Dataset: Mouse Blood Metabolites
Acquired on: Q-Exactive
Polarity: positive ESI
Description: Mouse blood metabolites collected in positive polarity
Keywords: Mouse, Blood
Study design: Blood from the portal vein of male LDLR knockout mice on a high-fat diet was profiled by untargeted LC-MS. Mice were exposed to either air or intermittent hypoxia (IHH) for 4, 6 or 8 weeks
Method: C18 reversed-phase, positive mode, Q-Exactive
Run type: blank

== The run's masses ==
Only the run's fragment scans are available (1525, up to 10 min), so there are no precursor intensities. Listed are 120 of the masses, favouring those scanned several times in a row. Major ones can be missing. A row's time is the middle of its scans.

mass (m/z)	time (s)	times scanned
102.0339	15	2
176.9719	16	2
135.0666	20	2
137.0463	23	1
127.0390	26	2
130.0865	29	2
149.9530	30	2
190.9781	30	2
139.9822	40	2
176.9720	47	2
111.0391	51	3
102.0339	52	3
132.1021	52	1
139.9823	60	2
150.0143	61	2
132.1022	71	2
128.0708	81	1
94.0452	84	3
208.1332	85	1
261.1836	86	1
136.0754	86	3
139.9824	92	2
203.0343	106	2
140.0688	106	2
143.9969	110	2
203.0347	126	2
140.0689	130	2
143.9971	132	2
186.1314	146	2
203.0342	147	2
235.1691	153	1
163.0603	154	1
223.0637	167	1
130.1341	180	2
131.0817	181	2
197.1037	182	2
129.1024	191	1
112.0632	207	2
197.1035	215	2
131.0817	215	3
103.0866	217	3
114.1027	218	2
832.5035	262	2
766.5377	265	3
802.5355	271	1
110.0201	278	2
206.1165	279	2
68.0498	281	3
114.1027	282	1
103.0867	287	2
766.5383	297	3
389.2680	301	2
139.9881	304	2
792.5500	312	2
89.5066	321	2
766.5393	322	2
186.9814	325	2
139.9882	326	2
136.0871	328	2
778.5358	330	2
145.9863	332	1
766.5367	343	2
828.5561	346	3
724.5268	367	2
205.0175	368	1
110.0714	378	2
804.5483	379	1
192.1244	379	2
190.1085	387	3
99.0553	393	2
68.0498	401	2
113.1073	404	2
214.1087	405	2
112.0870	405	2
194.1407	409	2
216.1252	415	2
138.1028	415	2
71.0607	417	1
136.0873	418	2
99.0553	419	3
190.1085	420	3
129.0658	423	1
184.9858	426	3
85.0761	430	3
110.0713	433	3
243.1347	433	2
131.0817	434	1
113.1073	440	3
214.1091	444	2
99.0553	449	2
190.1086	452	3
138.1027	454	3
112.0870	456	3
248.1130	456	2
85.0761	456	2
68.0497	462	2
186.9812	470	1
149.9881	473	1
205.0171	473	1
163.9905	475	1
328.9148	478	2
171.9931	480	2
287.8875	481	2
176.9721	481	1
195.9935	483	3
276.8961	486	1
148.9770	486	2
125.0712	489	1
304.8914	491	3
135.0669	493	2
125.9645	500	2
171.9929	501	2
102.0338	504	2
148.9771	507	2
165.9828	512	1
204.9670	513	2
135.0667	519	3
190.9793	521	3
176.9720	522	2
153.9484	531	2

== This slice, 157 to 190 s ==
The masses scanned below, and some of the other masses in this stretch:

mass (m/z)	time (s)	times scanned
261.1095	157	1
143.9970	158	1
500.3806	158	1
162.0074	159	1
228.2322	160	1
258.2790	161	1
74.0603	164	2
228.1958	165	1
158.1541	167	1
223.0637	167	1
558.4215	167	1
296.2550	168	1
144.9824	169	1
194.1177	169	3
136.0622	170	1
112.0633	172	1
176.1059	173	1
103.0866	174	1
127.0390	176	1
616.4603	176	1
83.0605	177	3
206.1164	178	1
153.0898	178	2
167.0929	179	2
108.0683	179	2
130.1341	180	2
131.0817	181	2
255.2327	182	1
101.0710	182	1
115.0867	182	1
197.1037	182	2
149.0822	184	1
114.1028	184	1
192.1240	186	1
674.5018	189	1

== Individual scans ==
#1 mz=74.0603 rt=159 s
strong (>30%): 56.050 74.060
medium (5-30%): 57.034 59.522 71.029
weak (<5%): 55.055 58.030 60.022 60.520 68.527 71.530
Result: Likely formula C3H7NO ([M+H]+, ion C3H8NO+). Confidence 0.93.
Assigned peaks:
- 56.050 C3H6N+ (H2O lost)
- 57.034 C3H5O+ (NH3 lost)
- 58.030 C2H4NO+ (CH4 lost)
- 74.060 C3H8NO+ (precursor)
Chance of each structure for C3H7NO [M+H]+:
- Aminoacetone, CC(=O)CN (42%)
- Acetone oxime, CC(C)=NO (6%)
- N-Methylacetamide, CNC(C)=O (3%)
- 3-Aminopropanal, NCCC=O (3%)
- something else (46%)

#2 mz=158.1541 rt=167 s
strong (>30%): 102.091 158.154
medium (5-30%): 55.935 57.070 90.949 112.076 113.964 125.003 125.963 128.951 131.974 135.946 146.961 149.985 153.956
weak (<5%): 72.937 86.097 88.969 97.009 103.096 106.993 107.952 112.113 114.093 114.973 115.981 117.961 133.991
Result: Likely formula C9H19NO ([M+H]+, ion C9H20NO+).

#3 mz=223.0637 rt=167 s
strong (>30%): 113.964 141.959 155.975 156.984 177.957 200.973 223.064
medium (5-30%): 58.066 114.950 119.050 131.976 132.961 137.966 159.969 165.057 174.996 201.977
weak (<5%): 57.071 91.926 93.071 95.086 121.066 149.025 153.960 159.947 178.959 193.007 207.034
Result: Reads as inorganic or metal-containing ion. Confidence 0.80.

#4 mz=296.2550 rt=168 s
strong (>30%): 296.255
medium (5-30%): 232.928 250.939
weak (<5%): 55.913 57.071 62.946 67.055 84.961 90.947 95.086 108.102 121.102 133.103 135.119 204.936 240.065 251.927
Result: Ion formula probably C16H35NNaO2+. This ion alone may not settle the call.

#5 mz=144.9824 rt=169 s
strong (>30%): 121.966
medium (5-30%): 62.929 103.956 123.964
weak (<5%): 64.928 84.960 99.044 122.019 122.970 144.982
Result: Reads as inorganic or metal-containing ion. Confidence 0.80.

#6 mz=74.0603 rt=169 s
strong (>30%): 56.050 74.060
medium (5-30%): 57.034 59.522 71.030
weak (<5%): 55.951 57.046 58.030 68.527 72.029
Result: Likely formula C3H7NO ([M+H]+, ion C3H8NO+). Confidence 0.94.
Assigned peaks:
- 56.050 C3H6N+ (H2O lost)
- 57.034 C3H5O+ (NH3 lost)
- 58.030 C2H4NO+ (CH4 lost)
- 74.060 C3H8NO+ (precursor)
Chance of each structure for C3H7NO [M+H]+:
- Aminoacetone, CC(=O)CN (42%)
- Acetone oxime, CC(C)=NO (6%)
- N-Methylacetamide, CNC(C)=O (3%)
- 3-Aminopropanal, NCCC=O (3%)
- something else (46%)

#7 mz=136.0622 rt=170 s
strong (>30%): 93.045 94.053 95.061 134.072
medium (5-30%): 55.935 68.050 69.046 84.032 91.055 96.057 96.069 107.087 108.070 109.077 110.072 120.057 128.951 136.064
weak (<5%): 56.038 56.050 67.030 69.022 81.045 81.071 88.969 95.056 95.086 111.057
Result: Ion formula probably C5H6N5+. This scan alone may not settle the call.

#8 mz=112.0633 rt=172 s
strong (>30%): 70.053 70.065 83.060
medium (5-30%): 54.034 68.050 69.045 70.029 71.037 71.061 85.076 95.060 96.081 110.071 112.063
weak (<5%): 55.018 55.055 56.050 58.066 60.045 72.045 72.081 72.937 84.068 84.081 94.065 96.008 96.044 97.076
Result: Precursor loses C2H2O to 70.053. Fragments with one fitting formula: 95.060 C5H7N2+, 83.060 C4H7N2+, 71.061 C3H7N2+, 70.065 C4H8N+, 70.029 C3H4NO+, 69.045 C3H5N2+, 68.050 C4H6N+, 54.034 C3H4N+. Possible markers: 70.065 (proline immonium).

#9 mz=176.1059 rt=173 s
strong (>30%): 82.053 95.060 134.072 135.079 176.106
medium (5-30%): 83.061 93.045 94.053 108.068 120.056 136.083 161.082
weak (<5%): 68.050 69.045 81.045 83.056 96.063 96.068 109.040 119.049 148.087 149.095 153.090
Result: No confident match or formula.

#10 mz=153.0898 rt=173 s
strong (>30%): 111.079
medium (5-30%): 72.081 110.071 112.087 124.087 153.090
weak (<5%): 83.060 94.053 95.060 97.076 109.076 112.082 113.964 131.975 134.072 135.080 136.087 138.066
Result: Precursor loses C2H2O to 111.079. Fragments with one fitting formula: 72.081 C4H10N+.

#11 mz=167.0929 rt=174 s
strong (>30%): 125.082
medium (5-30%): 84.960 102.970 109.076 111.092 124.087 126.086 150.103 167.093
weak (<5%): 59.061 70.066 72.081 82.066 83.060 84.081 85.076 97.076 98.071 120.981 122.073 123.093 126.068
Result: Likely formula C7H10N4O ([M+H]+, ion C7H11N4O+). Confidence 0.87. Class: Organonitrogen compounds.
Assigned peaks:
- 83.060 C4H7N2+ (C3H4N2O lost)
- 84.081 C5H10N+ (C2HN3O lost)
- 109.076 C6H9N2+ (CH2N2O lost)
- 111.092 C6H11N2+ (CN2O lost)
- 124.087 C6H10N3+ (HNCO lost)
- 125.082 C5H9N4+ (C2H2O lost)
- 167.093 C7H11N4O+ (precursor)
Chance of each structure for C7H10N4O [M+H]+:
- CC(=O)Nc1nc(C)nc(C)n1 (in silico) (9%)
- CC(=O)Nc1nnc(C)c(C)n1 (in silico) (5%)
- N-(4-amino-2-methylpyrimidin-5-yl)acetamide, CC(=O)Nc1cnc(C)nc1N (4%)
- something else (82%)

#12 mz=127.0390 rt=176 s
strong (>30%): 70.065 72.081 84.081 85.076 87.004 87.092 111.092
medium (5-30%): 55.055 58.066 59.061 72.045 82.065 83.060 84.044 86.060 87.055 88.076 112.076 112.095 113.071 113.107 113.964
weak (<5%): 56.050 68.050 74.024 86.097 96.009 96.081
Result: Fragments with one fitting formula: 55.055 C4H7+.

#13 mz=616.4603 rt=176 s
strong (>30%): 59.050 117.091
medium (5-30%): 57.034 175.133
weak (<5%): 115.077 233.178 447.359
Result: [M+NH4]+ of C30H62O11, probably PPG (10), CC(O)COC(C)COC(C)COC(C)COC(C)COC(C)COC(C)COC(C)COC(C)COC(C)CO. Confidence 0.81. Class: Organooxygen compounds.
Assigned peaks:
- 57.034 C3H5O+
- 59.050 C3H7O+
- 117.091 C6H13O2+
- 175.133 C9H19O3+
Chance of each structure for C30H62O11 [M+NH4]+:
- PPG (10), CC(O)COC(C)COC(C)COC(C)COC(C)COC(C)COC(C)COC(C)COC(C)COC(C)CO (81%)
- CC(O)COC(C)COC(C)COC(C)COC(C)COCC(C)OCC(C)OCC(C)OCC(C)OCC(C)O (6%)
- something else (13%)

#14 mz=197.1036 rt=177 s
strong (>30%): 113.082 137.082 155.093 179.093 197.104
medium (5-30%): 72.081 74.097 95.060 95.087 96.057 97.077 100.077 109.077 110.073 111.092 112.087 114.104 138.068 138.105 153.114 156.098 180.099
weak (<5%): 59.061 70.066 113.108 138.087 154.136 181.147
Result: Likely formula C8H12N4O2 ([M+H]+, ion C8H13N4O2+). Confidence 0.86.
Assigned peaks:
- 70.066 C4H8N+
- 72.081 C4H10N+
- 95.060 C5H7N2+
- 96.057 C4H6N3+
- 97.077 C5H9N2+
- 111.092 C6H11N2+ (C2H2N2O2 lost)
- 112.087 C5H10N3+ (C3H3NO2 lost)
- 113.082 C4H9N4+ (C4H4O2 lost)
- 137.082 C6H9N4+ (C2H4O2 lost)
- 153.114 C7H13N4+ (CO2 lost)
- 155.093 C6H11N4O+ (C2H2O lost)
- 179.093 C8H11N4O+ (H2O lost)
- 197.104 C8H13N4O2+ (precursor)

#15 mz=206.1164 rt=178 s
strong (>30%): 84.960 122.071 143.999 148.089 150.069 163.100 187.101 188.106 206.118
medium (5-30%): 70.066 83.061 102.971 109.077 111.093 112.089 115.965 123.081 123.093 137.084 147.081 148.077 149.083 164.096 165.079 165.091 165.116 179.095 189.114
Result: Precursor loses H2O to 188.106. Fragments with one fitting formula: 123.081 C8H11O+, 83.061 C4H7N2+, 70.066 C4H8N+.

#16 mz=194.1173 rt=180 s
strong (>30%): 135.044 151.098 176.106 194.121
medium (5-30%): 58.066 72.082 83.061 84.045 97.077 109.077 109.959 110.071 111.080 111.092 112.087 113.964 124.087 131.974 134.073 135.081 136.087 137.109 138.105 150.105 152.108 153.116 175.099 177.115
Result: Precursor loses H2O to 176.106, C2H2O to 152.108, C3H9N to 135.044. Fragments with one fitting formula: 152.108 C9H14NO+, 135.081 C9H11O+, 84.045 C4H6NO+, 72.082 C4H10N+, 58.066 C3H8N+. Possible markers: 84.045 (glutamate or glutamine fragment).

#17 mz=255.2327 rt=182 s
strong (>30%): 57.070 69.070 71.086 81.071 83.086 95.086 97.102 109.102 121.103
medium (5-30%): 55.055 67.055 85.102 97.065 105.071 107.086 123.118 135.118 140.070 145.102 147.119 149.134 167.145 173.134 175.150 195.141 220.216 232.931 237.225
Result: Fragments with one fitting formula: 123.118 C9H15+, 97.065 C6H9O+, 95.086 C7H11+, 85.102 C6H13+, 83.086 C6H11+, 81.071 C6H9+, 71.086 C5H11+, 69.070 C5H9+, 67.055 C5H7+, 57.070 C4H9+, 55.055 C4H7+.

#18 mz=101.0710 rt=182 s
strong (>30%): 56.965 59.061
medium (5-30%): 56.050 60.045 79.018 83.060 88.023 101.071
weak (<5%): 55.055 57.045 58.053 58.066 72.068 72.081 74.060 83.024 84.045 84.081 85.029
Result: Likely formula C4H8N2O ([M+H]+, ion C4H9N2O+). Confidence 0.77.
Assigned peaks:
- 56.050 C3H6N+ (CH3NO lost)
- 58.066 C3H8N+ (HNCO lost)
- 59.061 C2H7N2+ (C2H2O lost)
- 60.045 C2H6NO+ (C2H3N lost)
- 83.060 C4H7N2+ (H2O lost)
- 101.071 C4H9N2O+ (precursor)
Chance of each structure for C4H8N2O [M+H]+:
- N-(1-aminoethenyl)acetamide, C=C(N)NC(C)=O (9%)
- N-(methyliminomethyl)acetamide, CN=CNC(C)=O (7%)
- something else (84%)

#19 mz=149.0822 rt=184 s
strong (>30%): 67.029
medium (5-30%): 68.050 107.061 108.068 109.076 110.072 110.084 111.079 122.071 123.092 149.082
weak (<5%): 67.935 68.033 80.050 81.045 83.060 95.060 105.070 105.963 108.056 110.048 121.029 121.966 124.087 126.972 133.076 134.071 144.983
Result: Likely formula C7H8N4 ([M+H]+, ion C7H9N4+). Confidence 0.77.
Assigned peaks:
- 67.029 C3H3N2+ (C4H6N2 lost)
- 68.050 C4H6N+ (C3H3N3 lost)
- 107.061 C6H7N2+ (CH2N2 lost)
- 108.056 C5H6N3+ (C2H3N lost)
- 109.076 C6H9N2+ (CN2 lost)
- 110.072 C5H8N3+ (C2HN lost)
- 122.071 C6H8N3+ (HCN lost)
- 149.082 C7H9N4+ (precursor)
Chance of each structure for C7H8N4 [M+H]+:
- (2,6-dimethylpyrimidin-4-yl)cyanamide, Cc1cc(NC#N)nc(C)n1 (40%)
- (4,6-Dimethylpyrimidin-2-yl)cyanamide, Cc1cc(C)nc(NC#N)n1 (14%)
- 5,7-dimethyl-[1,2,4]triazolo[1,5-a]pyrimidine, Cc1cc(C)n2ncnc2n1 (10%)
- something else (36%)

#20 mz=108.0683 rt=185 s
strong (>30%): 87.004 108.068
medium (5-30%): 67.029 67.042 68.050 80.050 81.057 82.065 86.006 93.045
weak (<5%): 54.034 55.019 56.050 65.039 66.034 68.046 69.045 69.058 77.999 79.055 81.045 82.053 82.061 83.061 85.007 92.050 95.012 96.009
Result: Precursor loses HCN to 81.057. Fragments with one fitting formula: 93.045 C5H5N2+, 81.045 C4H5N2+, 80.050 C5H6N+, 69.045 C3H5N2+, 68.050 C4H6N+, 67.029 C3H3N2+, 66.034 C4H4N+.

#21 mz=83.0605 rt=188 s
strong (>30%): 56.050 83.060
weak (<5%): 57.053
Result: Likely formula C4H6N2 ([M+H]+, ion C4H7N2+). Confidence 0.95.
Assigned peaks:
- 56.050 C3H6N+ (HCN lost)
- 83.060 C4H7N2+ (precursor)
Chance of each structure for C4H6N2 [M+H]+:
- Fomepizole, Cc1cn[nH]c1 (39%)
- 4-methylimidazole, Cc1cnc[nH]1 (9%)
- something else (52%)

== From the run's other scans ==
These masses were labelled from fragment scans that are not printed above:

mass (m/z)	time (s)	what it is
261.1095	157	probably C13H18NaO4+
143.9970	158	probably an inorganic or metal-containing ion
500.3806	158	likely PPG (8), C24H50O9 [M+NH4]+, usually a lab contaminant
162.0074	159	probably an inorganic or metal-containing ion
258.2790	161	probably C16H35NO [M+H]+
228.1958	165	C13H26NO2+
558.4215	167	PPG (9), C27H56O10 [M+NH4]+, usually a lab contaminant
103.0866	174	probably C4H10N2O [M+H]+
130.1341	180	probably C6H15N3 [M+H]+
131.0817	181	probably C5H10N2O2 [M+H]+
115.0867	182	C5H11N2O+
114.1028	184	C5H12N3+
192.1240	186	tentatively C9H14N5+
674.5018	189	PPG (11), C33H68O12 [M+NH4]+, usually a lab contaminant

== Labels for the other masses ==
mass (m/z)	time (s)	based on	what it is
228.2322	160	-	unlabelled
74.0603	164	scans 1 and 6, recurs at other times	probably C3H7NO [M+H]+ (perhaps background, or a peak's tail)
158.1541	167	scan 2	probably C9H19NO [M+H]+
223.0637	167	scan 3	probably an inorganic or metal-containing ion
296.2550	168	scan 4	tentatively C16H35NNaO2+
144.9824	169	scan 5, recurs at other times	probably an inorganic or metal-containing ion (perhaps background, or a peak's tail)
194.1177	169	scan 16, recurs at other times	unlabelled (perhaps background, or a peak's tail)
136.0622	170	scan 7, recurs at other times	tentatively C5H6N5+ (perhaps background, or a peak's tail)
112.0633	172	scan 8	unlabelled
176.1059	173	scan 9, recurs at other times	unlabelled (perhaps background, or a peak's tail)
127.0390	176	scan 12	unlabelled
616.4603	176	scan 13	likely PPG (10), C30H62O11 [M+NH4]+, usually a lab contaminant
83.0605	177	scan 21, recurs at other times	probably C4H6N2 [M+H]+ (perhaps background, or a peak's tail)
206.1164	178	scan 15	unlabelled
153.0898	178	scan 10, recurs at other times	unlabelled (perhaps background, or a peak's tail)
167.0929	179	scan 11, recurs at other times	probably C7H10N4O [M+H]+ (perhaps background, or a peak's tail)
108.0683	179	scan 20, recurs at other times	unlabelled (perhaps background, or a peak's tail)
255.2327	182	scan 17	unlabelled
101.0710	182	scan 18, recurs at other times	probably C4H8N2O [M+H]+ (perhaps background, or a peak's tail)
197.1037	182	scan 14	probably C8H12N4O2 [M+H]+
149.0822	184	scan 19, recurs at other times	probably C7H8N4 [M+H]+ (perhaps background, or a peak's tail)